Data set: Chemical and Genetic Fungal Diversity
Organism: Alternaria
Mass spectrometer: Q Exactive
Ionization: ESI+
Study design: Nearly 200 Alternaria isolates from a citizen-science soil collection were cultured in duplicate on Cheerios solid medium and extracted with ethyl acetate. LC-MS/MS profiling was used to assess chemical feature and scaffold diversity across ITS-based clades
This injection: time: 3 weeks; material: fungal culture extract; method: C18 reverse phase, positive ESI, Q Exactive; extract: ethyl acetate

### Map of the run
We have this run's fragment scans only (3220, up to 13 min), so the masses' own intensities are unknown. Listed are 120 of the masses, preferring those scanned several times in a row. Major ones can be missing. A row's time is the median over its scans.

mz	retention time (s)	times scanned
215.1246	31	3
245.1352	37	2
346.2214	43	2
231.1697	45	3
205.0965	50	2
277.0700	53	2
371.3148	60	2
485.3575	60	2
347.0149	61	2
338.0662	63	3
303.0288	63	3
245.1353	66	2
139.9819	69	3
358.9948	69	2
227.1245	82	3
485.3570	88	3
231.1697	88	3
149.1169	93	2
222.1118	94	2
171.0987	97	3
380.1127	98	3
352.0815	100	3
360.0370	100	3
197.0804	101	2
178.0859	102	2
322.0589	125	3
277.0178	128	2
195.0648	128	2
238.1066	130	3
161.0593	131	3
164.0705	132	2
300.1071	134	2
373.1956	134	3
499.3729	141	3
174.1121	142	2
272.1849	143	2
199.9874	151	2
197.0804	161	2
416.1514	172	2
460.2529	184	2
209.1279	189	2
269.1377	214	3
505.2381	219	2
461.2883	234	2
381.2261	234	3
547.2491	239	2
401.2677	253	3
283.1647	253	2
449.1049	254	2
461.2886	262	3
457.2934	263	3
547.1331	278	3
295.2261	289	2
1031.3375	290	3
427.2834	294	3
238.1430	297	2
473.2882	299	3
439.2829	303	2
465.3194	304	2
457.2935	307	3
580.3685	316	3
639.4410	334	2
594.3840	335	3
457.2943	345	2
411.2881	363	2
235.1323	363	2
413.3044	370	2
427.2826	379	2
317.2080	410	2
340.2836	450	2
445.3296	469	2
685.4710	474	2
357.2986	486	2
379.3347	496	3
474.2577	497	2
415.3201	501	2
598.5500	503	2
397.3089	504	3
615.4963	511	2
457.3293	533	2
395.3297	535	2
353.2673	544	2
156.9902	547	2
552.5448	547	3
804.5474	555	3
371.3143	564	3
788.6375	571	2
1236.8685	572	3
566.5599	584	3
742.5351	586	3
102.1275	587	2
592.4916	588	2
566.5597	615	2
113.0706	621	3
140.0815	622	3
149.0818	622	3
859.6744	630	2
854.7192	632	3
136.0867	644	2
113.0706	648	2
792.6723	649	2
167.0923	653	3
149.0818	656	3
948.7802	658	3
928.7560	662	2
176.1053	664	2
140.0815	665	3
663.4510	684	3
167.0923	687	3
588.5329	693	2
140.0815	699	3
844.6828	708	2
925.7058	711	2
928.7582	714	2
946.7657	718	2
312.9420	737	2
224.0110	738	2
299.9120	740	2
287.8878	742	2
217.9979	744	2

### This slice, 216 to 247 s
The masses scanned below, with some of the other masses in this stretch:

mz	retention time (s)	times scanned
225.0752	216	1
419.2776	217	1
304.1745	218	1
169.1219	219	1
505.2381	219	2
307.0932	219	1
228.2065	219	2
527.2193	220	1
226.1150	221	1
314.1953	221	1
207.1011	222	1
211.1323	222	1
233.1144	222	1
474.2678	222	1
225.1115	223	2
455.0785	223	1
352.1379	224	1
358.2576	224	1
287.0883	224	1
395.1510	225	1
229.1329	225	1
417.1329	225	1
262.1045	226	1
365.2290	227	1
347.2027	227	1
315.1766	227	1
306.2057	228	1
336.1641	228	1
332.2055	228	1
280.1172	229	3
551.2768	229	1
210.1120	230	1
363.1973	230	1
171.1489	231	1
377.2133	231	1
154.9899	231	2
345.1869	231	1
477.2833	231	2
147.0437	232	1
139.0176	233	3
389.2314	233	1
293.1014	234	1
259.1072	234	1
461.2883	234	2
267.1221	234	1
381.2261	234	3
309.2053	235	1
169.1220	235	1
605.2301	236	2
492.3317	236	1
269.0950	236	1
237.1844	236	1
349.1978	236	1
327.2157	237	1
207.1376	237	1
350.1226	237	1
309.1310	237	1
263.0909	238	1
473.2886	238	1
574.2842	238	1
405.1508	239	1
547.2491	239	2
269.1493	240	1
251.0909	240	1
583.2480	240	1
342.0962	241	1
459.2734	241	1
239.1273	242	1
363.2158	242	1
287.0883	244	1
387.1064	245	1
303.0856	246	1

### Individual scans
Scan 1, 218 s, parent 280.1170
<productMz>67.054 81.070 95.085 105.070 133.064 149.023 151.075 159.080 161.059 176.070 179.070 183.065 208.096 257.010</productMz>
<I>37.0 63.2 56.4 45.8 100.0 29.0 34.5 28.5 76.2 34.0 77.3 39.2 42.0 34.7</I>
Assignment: Best ion formula, uncertain: C14H18NO5+. (p = 0.79).
Peaks: 67.054 = C5H7+; 81.070 = C6H9+ loss of C8H9NO5; 95.085 = C7H11+ loss of C7H7NO5; 105.070 = C8H9+ loss of C6H9NO5; 133.064 = C9H9O+ loss of C5H9NO4; 149.023 = C8H5O3+ loss of C6H13NO2; 151.075 = C9H11O2+ loss of C5H7NO3; 159.080 = C11H11O+ loss of C3H7NO4; 161.059 = C10H9O2+ loss of C4H9NO3; 176.070 = C10H10NO2+ loss of C4H8O3; 179.070 = C10H11O3+ loss of C4H7NO2; 183.065 = C9H11O4+ loss of C5H7NO; 208.096 = C11H14NO3+ loss of C3H4O2
Structure candidates for C14H17NO5 [M+H]+, most likely first: 31% C=C1C(O)C2(C(=O)N1OC)C(=CCC)C=CC(=O)C2O; 9% CCC=C1C=CC(=O)C(O)C12C(=O)N(OC)C1(C)OC21; 60% not listed

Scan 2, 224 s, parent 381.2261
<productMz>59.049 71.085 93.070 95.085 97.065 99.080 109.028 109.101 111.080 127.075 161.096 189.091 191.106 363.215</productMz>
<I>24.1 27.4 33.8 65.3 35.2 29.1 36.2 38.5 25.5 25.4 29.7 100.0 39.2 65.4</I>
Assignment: The ion is C21H33O6+. Another ion of the same compound would help confirm this. (p = 0.96).
Peaks: 59.049 = C3H7O+; 71.085 = C5H11+; 93.070 = C7H9+; 95.085 = C7H11+; 97.065 = C6H9O+; 99.080 = C6H11O+; 109.028 = C6H5O2+; 109.101 = C8H13+; 111.080 = C7H11O+; 127.075 = C7H11O2+; 161.096 = C11H13O+; 189.091 = C12H13O2+ loss of C9H20O4; 191.106 = C12H15O2+ loss of C9H18O4; 363.215 = C21H31O5+ loss of H2O

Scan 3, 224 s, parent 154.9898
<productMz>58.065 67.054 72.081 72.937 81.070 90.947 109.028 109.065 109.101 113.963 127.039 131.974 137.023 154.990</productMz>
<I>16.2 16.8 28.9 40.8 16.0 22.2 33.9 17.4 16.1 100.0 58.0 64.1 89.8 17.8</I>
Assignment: Probably not a sample metabolite as such: iron adduct ion, FeC4H7N2O+. (p = 0.93)

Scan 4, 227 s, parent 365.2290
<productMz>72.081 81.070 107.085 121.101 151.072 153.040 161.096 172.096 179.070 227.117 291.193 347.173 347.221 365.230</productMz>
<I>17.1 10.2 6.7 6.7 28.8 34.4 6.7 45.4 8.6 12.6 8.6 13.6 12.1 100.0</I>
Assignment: Low-mass fragments fit 172.096 C8H14NO3+, 107.085 C8H11+, 81.070 C6H9+, 72.081 C4H10N+.

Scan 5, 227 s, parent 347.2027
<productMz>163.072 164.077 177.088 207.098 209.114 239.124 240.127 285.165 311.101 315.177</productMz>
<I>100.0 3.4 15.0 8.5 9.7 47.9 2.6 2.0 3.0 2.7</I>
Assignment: Tentatively COCNc1nc(N(COC)COC)nc(N(COC)COC)n1 (C13H26N6O5, [M+H]+). (p = 0.69). Likely class: Triazines.
Peaks: 163.072 = C6H7N6+; 177.088 = C7H9N6+
Structure candidates for C13H26N6O5 [M+H]+, most likely first: 69% COCNc1nc(N(COC)COC)nc(N(COC)COC)n1; 31% not listed

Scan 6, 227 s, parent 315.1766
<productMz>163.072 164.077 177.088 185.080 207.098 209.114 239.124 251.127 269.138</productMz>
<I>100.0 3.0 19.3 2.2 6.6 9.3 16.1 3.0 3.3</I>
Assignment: The ion is C12H23N6O4+. Another ion of the same compound would help confirm this. (p = 0.94).
Peaks: 163.072 = C6H7N6+; 209.114 = C8H13N6O+ loss of C4H10O3; 239.124 = C9H15N6O2+ loss of C3H8O2

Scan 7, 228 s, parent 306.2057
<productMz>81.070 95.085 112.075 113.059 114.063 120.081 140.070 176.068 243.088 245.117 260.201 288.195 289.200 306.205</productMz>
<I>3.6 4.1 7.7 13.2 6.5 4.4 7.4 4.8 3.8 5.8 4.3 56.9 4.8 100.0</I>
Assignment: The ion is C18H28NO3+. (p = 1.00).
Peaks: 81.070 = C6H9+; 95.085 = C7H11+; 112.075 = C6H10NO+ loss of C12H18O2; 113.059 = C6H9O2+ loss of C12H19NO; 120.081 = C8H10N+ loss of C10H18O3; 140.070 = C7H10NO2+ loss of C11H18O; 260.201 = C17H26NO+ loss of CH2O2; 288.195 = C18H26NO2+ loss of H2O; 306.205 = C18H28NO3+ (precursor)

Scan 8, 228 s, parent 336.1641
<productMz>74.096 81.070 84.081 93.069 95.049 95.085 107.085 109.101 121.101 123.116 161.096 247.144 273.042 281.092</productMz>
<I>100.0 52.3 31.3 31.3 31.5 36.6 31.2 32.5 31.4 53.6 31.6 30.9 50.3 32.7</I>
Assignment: Best ion formula, uncertain: C14H26NO8+. (p = 0.58).
Peaks: 74.096 = C4H12N+; 81.070 = C6H9+; 84.081 = C5H10N+; 93.069 = C7H9+; 95.049 = C6H7O+; 95.085 = C7H11+; 107.085 = C8H11+; 109.101 = C8H13+; 123.116 = C9H15+; 161.096 = C11H13O+

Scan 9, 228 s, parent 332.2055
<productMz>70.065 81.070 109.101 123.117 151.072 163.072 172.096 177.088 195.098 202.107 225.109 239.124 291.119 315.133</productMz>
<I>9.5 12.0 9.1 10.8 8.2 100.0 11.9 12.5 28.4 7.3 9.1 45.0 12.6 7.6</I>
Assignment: Best ion formula, uncertain: C16H30NO6+. This scan alone may not settle the call. Much of the strong signal is not assigned to this ion.

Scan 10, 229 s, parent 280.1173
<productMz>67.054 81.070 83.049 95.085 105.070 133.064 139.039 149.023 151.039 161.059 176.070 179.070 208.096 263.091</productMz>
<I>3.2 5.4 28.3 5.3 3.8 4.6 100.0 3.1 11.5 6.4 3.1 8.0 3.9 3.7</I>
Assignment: Best ion formula, uncertain: C14H18NO5+. (p = 0.78).
Peaks: 81.070 = C6H9+ loss of C8H9NO5; 83.049 = C5H7O+ loss of C9H11NO4; 95.085 = C7H11+ loss of C7H7NO5; 133.064 = C9H9O+ loss of C5H9NO4; 139.039 = C7H7O3+ loss of C7H11NO2; 151.039 = C8H7O3+ loss of C6H11NO2; 161.059 = C10H9O2+ loss of C4H9NO3; 179.070 = C10H11O3+ loss of C4H7NO2

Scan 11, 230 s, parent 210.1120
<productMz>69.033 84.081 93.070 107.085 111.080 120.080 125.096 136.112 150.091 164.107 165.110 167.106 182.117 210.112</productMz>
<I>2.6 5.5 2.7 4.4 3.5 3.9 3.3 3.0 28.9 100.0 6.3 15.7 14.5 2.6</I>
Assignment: The ion is C11H16NO3+. (p = 1.00).
Peaks: 84.081 = C5H10N+ loss of C6H6O3; 107.085 = C8H11+ loss of C3H5NO3; 150.091 = C9H12NO+ loss of C2H4O2; 164.107 = C10H14NO+ loss of CH2O2; 167.106 = C10H15O2+ loss of HNCO; 182.117 = C10H16NO2+ loss of CO; 210.112 = C11H16NO3+ (precursor)

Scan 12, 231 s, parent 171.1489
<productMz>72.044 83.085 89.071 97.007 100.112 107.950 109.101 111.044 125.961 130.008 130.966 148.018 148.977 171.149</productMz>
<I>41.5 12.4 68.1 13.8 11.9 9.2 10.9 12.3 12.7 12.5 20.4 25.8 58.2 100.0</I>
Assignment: Ion C9H19N2O+, likely [M+H]+ of C9H18N2O; structure open.

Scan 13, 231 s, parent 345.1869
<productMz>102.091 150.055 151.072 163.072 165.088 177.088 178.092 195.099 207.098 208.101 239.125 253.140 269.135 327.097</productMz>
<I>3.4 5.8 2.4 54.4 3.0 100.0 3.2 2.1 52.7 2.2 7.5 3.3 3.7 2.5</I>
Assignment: Best ion formula, uncertain: C15H30NaO7+. Another ion of the same compound would help confirm this. (p = 0.52).
Peaks: 239.125 = C11H20NaO4+ loss of C4H10O3

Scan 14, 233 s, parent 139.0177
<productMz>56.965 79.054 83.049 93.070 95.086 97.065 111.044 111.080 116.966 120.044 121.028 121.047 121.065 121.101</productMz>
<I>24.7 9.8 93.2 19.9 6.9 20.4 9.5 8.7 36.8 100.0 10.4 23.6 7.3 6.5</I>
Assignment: Probably not a sample metabolite as such: calcium adduct ion, CaC4H7N2O+. This scan alone may not settle the call. (p = 0.77)

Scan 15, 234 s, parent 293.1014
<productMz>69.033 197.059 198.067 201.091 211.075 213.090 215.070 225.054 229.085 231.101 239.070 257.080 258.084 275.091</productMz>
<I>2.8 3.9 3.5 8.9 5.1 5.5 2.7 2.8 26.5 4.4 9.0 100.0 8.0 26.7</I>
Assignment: Altenuene, C15H16O6, [M+H]+, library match (level 2). SMILES COc1cc(O)c2c(c1)C1=CC(O)C(O)CC1(C)OC2=O. (Benzopyrans).
Peaks: 69.033 = C4H5O+; 197.059 = C13H9O2+; 201.091 = C13H13O2+ loss of C2H4O4; 211.075 = C14H11O2+; 213.090 = C14H13O2+ loss of CH4O4; 215.070 = C13H11O3+ loss of C2H6O3; 225.054 = C14H9O3+; 229.085 = C14H13O3+ loss of CH2O2 + H2O; 231.101 = C14H15O3+ loss of CH2O3; 239.070 = C15H11O3+ loss of 3 H2O; 257.080 = C15H13O4+ loss of 2 H2O; 275.091 = C15H15O5+ loss of H2O

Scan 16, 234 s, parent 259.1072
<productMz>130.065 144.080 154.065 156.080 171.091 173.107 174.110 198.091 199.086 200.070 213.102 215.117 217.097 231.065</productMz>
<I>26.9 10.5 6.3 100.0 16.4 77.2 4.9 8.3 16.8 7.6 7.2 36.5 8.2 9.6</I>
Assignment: Ion C14H15N2O3+, likely [M+H]+ of C14H14N2O3; structure open. (p = 0.88).
Peaks: 130.065 = C9H8N+ loss of C5H7NO3; 144.080 = C10H10N+ loss of C4H5NO3; 154.065 = C11H8N+ loss of C3H7NO3; 156.080 = C11H10N+ loss of C3H5NO3; 171.091 = C11H11N2+ loss of C3H4O3; 173.107 = C11H13N2+ loss of C3H2O3; 198.091 = C13H12NO+ loss of CH3NO2; 199.086 = C12H11N2O+ loss of C2H4O2; 200.070 = C12H10NO2+ loss of C2H5NO; 213.102 = C13H13N2O+ loss of CH2O2; 215.117 = C13H15N2O+ loss of CO2; 217.097 = C12H13N2O2+ loss of C2H2O

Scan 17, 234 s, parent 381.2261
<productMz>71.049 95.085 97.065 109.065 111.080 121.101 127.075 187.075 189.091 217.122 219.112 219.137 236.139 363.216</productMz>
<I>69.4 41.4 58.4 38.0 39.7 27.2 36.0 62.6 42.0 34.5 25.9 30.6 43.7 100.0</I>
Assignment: Best ion formula, uncertain: C21H33O6+. (p = 0.81).
Peaks: 71.049 = C4H7O+; 95.085 = C7H11+; 97.065 = C6H9O+; 109.065 = C7H9O+; 111.080 = C7H11O+; 127.075 = C7H11O2+; 187.075 = C12H11O2+; 189.091 = C12H13O2+ loss of C9H20O4; 217.122 = C14H17O2+ loss of C7H16O4; 219.137 = C14H19O2+ loss of C7H14O4; 363.216 = C21H31O5+ loss of H2O

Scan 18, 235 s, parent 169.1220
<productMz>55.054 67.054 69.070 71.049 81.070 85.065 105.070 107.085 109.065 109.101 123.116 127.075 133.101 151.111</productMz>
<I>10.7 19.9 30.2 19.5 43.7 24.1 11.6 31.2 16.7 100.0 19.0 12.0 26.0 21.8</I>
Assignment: Ion C10H17O2+, likely [M+H]+ of C10H16O2; structure open. (p = 0.91).
Peaks: 55.054 = C4H7+ loss of C6H10O2; 67.054 = C5H7+ loss of C5H10O2; 69.070 = C5H9+ loss of C5H8O2; 71.049 = C4H7O+ loss of C6H10O; 81.070 = C6H9+ loss of C4H8O2; 85.065 = C5H9O+ loss of C5H8O; 105.070 = C8H9+; 107.085 = C8H11+ loss of C2H6O2; 109.065 = C7H9O+ loss of C3H8O; 109.101 = C8H13+ loss of C2H4O2; 123.116 = C9H15+ loss of CH2O2; 127.075 = C7H11O2+ loss of C3H6; 133.101 = C10H13+ loss of 2 H2O; 151.111 = C10H15O+ loss of H2O
Structure candidates for C10H16O2 [M+H]+, most likely first: 14% Jasmine lactone, CCC=CCC1CCCC(=O)O1; 4% UNII-X12NB2ST6R, CCC=CCCC1CCC(=O)O1; 82% not listed

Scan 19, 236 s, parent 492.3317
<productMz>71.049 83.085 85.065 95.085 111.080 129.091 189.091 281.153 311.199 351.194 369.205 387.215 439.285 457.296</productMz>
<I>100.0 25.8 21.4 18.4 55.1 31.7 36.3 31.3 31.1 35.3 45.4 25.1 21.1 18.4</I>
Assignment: Low-mass fragments fit 129.091 C7H13O2+, 111.080 C7H11O+, 95.085 C7H11+, 85.065 C5H9O+, 83.085 C6H11+, 71.049 C4H7O+.

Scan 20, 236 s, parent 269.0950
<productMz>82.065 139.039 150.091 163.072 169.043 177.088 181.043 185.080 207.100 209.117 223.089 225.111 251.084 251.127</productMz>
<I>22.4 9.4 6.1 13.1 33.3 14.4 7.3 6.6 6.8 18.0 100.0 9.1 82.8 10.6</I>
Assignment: Ion C12H17N2O3S+, likely [M+H]+ of C12H16N2O3S; structure open. (p = 0.79).
Peaks: 82.065 = C5H8N+ loss of C7H9NO3S; 139.039 = C7H7O3+ loss of C5H10N2S; 150.091 = C9H12NO+ loss of C3H5NO2S; 169.043 = C7H9N2OS+ loss of C5H8O2; 181.043 = C8H9N2OS+ loss of C4H8O2; 207.100 = C12H15O3+ loss of H2N2S; 209.117 = C12H17O3+ loss of N2S; 223.089 = C11H15N2OS+ loss of CH2O2; 251.084 = C12H15N2O2S+ loss of H2O

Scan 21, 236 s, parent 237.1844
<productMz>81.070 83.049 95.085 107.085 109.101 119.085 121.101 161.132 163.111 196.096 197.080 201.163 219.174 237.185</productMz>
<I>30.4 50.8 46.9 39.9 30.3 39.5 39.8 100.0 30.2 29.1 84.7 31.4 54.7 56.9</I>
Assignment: Ion C15H25O2+, likely [M+H]+ of C15H24O2; structure open. (p = 0.91).
Peaks: 81.070 = C6H9+ loss of C9H16O2; 83.049 = C5H7O+ loss of C10H18O; 95.085 = C7H11+ loss of C8H14O2; 107.085 = C8H11+ loss of C7H14O2; 109.101 = C8H13+ loss of C7H12O2; 119.085 = C9H11+ loss of C6H14O2; 161.132 = C12H17+ loss of C3H8O2; 163.111 = C11H15O+ loss of C4H10O; 201.163 = C15H21+ loss of 2 H2O; 219.174 = C15H23O+ loss of H2O; 237.185 = C15H25O2+ (precursor)

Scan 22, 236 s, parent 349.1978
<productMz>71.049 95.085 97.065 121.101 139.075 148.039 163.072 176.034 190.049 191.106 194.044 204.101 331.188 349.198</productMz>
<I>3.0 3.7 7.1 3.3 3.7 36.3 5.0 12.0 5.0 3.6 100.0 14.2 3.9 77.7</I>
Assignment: The ion is C18H30NaO5+. This scan alone may not settle the call. Much of the strong signal is not assigned to this ion.

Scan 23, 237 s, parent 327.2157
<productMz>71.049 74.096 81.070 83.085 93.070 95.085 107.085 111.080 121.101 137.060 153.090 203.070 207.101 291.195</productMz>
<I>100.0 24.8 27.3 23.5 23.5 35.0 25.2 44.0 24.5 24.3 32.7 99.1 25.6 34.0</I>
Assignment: Losses from the precursor: 2 H2O to 291.195. Low-mass fragments fit 137.060 C8H9O2+, 111.080 C7H11O+, 107.085 C8H11+, 95.085 C7H11+, 93.070 C7H9+, 83.085 C6H11+, 81.070 C6H9+, 74.096 C4H12N+, 71.049 C4H7O+.

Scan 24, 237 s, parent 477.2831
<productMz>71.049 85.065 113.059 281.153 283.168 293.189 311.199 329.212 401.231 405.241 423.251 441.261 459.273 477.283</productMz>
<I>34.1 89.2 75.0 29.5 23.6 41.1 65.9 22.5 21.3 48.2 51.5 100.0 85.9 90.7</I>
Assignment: Ion C27H41O7+, likely [M+H]+ of C27H40O7; structure open. (p = 0.79).
Peaks: 71.049 = C4H7O+; 85.065 = C5H9O+; 113.059 = C6H9O2+; 283.168 = C19H23O2+ loss of C8H18O5; 311.199 = C21H27O2+ loss of C6H14O5; 401.231 = C24H33O5+ loss of C3H8O2; 405.241 = C27H33O3+; 423.251 = C27H35O4+ loss of 3 H2O; 441.261 = C27H37O5+ loss of 2 H2O; 459.273 = C27H39O6+ loss of H2O; 477.283 = C27H41O7+ (precursor)

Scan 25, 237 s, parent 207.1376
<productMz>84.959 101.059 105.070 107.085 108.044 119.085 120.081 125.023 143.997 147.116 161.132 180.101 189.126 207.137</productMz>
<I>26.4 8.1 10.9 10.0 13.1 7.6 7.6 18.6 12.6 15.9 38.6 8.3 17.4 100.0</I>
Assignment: Losses from the precursor: H2O to 189.126, CH2O2 to 161.132, C2H4O2 to 147.116. Low-mass fragments fit 161.132 C12H17+, 147.116 C11H15+, 119.085 C9H11+, 107.085 C8H11+, 105.070 C8H9+, 101.059 C5H9O2+.

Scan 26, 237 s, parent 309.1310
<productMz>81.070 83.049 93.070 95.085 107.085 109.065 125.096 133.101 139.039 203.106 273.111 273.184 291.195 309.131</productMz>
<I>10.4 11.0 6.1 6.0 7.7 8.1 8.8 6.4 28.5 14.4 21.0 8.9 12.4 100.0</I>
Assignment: Low-mass fragments fit 139.039 C7H7O3+, 133.101 C10H13+, 125.096 C8H13O+, 109.065 C7H9O+, 107.085 C8H11+, 95.085 C7H11+, 93.070 C7H9+, 83.049 C5H7O+, 81.070 C6H9+.

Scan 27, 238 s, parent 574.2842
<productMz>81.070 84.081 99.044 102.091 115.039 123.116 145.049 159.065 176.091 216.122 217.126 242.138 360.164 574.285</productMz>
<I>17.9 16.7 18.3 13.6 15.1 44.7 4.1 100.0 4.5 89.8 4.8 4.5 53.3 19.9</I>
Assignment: Best ion formula, uncertain: C27H44NO12+. (p = 0.78).
Peaks: 81.070 = C6H9+; 84.081 = C5H10N+; 99.044 = C5H7O2+; 102.091 = C5H12NO+; 115.039 = C5H7O3+; 123.116 = C9H15+; 145.049 = C6H9O4+; 159.065 = C7H11O4+; 176.091 = C7H14NO4+; 216.122 = C10H18NO4+; 242.138 = C12H20NO4+; 360.164 = C16H26NO8+; 574.285 = C27H44NO12+ (precursor)

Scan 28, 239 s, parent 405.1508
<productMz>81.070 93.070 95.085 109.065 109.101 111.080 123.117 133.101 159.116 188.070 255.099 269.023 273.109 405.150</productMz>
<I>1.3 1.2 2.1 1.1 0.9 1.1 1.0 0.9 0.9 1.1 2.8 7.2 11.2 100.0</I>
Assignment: Best ion formula, uncertain: C19H26NaO8+. (p = 0.80).
Peaks: 81.070 = C6H9+; 93.070 = C7H9+; 95.085 = C7H11+; 109.065 = C7H9O+; 109.101 = C8H13+; 111.080 = C7H11O+; 123.117 = C9H15+; 133.101 = C10H13+; 159.116 = C12H15+; 255.099 = C14H16NaO3+ loss of C5H10O5; 273.109 = C14H18NaO4+ loss of C5H8O4; 405.150 = C19H26NaO8+ (precursor)

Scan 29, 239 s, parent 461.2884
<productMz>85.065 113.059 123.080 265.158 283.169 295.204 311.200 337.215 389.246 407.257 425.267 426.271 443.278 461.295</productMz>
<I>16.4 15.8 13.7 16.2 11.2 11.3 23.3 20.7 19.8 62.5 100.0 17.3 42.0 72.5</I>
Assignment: Losses from the precursor: H2O to 443.278, 2 H2O to 425.267, 3 H2O to 407.257. Low-mass fragments fit 123.080 C8H11O+, 113.059 C6H9O2+, 85.065 C5H9O+.

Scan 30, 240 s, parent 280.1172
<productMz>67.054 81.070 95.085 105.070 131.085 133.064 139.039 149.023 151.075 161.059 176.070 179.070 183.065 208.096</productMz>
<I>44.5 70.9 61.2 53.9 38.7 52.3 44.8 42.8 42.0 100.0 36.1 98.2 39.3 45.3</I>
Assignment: Best ion formula, uncertain: C14H18NO5+. (p = 0.64).
Peaks: 67.054 = C5H7+; 81.070 = C6H9+ loss of C8H9NO5; 95.085 = C7H11+ loss of C7H7NO5; 105.070 = C8H9+ loss of C6H9NO5; 131.085 = C10H11+ loss of C4H7NO5; 133.064 = C9H9O+ loss of C5H9NO4; 139.039 = C7H7O3+ loss of C7H11NO2; 149.023 = C8H5O3+ loss of C6H13NO2; 151.075 = C9H11O2+ loss of C5H7NO3; 161.059 = C10H9O2+ loss of C4H9NO3; 176.070 = C10H10NO2+ loss of C4H8O3; 179.070 = C10H11O3+ loss of C4H7NO2; 183.065 = C9H11O4+ loss of C5H7NO; 208.096 = C11H14NO3+ loss of C3H4O2
Structure candidates for C14H17NO5 [M+H]+, most likely first: 20% C=C1C(O)C2(C(=O)N1OC)C(=CCC)C=CC(=O)C2O; 80% not listed

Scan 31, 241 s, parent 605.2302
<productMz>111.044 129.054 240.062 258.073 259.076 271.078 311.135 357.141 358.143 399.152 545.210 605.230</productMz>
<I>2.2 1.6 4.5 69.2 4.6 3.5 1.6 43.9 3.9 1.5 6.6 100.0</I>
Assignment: Formula candidates: C27H38N2NaO12+ 0.09.

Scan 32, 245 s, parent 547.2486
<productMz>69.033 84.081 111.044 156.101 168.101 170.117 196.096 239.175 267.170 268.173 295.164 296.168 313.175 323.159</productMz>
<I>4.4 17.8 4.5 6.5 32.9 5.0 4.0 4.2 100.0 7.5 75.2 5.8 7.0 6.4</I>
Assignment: Formula candidates: C24H39N2O12+ 0.77. Under C24H39N2O12+: fragment formulas: 323.159 C16H23N2O5+, 313.175 C15H25N2O5+, 295.164 C15H23N2O4+, 267.170 C14H23N2O3+, 239.175 C13H23N2O2+, 170.117 C9H16NO2+, 168.101 C9H14NO2+, 156.101 C8H14NO2+, 111.044 C6H7O2+, 84.081 C5H10N+, 69.033 C4H5O+.

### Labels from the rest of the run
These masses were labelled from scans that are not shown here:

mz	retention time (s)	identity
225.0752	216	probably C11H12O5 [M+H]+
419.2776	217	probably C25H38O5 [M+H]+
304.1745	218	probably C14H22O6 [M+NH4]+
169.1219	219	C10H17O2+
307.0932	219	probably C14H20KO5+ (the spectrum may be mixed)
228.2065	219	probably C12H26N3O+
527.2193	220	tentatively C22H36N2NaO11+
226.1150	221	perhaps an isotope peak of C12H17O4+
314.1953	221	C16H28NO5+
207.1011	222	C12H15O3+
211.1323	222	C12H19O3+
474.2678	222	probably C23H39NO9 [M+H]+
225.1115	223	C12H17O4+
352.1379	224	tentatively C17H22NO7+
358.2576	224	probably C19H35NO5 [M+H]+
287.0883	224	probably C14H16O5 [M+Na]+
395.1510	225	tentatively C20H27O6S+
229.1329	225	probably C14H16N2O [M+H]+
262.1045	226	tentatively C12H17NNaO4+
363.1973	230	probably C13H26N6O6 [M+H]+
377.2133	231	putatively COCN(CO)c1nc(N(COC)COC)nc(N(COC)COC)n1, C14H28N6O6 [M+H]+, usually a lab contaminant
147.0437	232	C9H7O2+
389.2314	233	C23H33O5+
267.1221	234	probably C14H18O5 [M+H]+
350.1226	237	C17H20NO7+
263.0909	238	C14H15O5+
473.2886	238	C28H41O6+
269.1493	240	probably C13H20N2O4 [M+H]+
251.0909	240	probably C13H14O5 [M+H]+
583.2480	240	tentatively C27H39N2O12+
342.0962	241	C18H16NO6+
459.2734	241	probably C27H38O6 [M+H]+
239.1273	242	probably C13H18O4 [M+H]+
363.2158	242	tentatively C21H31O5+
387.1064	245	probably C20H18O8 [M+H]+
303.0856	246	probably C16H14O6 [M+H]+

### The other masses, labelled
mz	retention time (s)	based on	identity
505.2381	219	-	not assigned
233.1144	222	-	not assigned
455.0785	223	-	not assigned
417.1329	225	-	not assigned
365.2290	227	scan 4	not assigned
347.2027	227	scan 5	tentatively COCNc1nc(N(COC)COC)nc(N(COC)COC)n1, C13H26N6O5 [M+H]+, usually a lab contaminant
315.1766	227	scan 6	probably C12H23N6O4+
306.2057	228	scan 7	C18H28NO3+
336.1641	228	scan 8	tentatively C14H26NO8+
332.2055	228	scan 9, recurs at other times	tentatively C16H30NO6+ (the spectrum may be mixed) (perhaps background, or a peak's tail)
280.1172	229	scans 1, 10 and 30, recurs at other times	tentatively C14H18NO5+ (perhaps background, or a peak's tail)
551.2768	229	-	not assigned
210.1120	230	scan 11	C11H16NO3+
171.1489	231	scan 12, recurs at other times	probably C9H18N2O [M+H]+ (perhaps background, or a peak's tail)
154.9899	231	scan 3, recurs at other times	probably an iron adduct ion (perhaps background, or a peak's tail)
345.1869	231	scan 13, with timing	tentatively C15H30NaO7+, though it may just be [M+H-H2O]+ of the molecule that gives 363.1973 (C13H26N6O6)
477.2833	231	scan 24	probably C27H40O7 [M+H]+
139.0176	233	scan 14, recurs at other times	probably a calcium adduct ion (perhaps background, or a peak's tail)
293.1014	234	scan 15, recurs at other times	putatively Altenuene, C15H16O6 [M+H]+ (perhaps background, or a peak's tail)
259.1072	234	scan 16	probably C14H14N2O3 [M+H]+
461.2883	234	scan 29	not assigned
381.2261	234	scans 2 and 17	probably C21H33O6+
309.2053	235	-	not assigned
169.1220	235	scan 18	probably C10H16O2 [M+H]+
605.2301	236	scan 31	not assigned
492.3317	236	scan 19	not assigned
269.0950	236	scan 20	probably C12H16N2O3S [M+H]+
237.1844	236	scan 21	probably C15H24O2 [M+H]+
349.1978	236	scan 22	probably C18H30NaO5+ (the spectrum may be mixed)
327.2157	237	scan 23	not assigned
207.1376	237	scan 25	not assigned
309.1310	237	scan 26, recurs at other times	not assigned (perhaps background, or a peak's tail)
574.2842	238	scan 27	tentatively C27H44NO12+
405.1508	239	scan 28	tentatively C19H26NaO8+
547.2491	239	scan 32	not assigned
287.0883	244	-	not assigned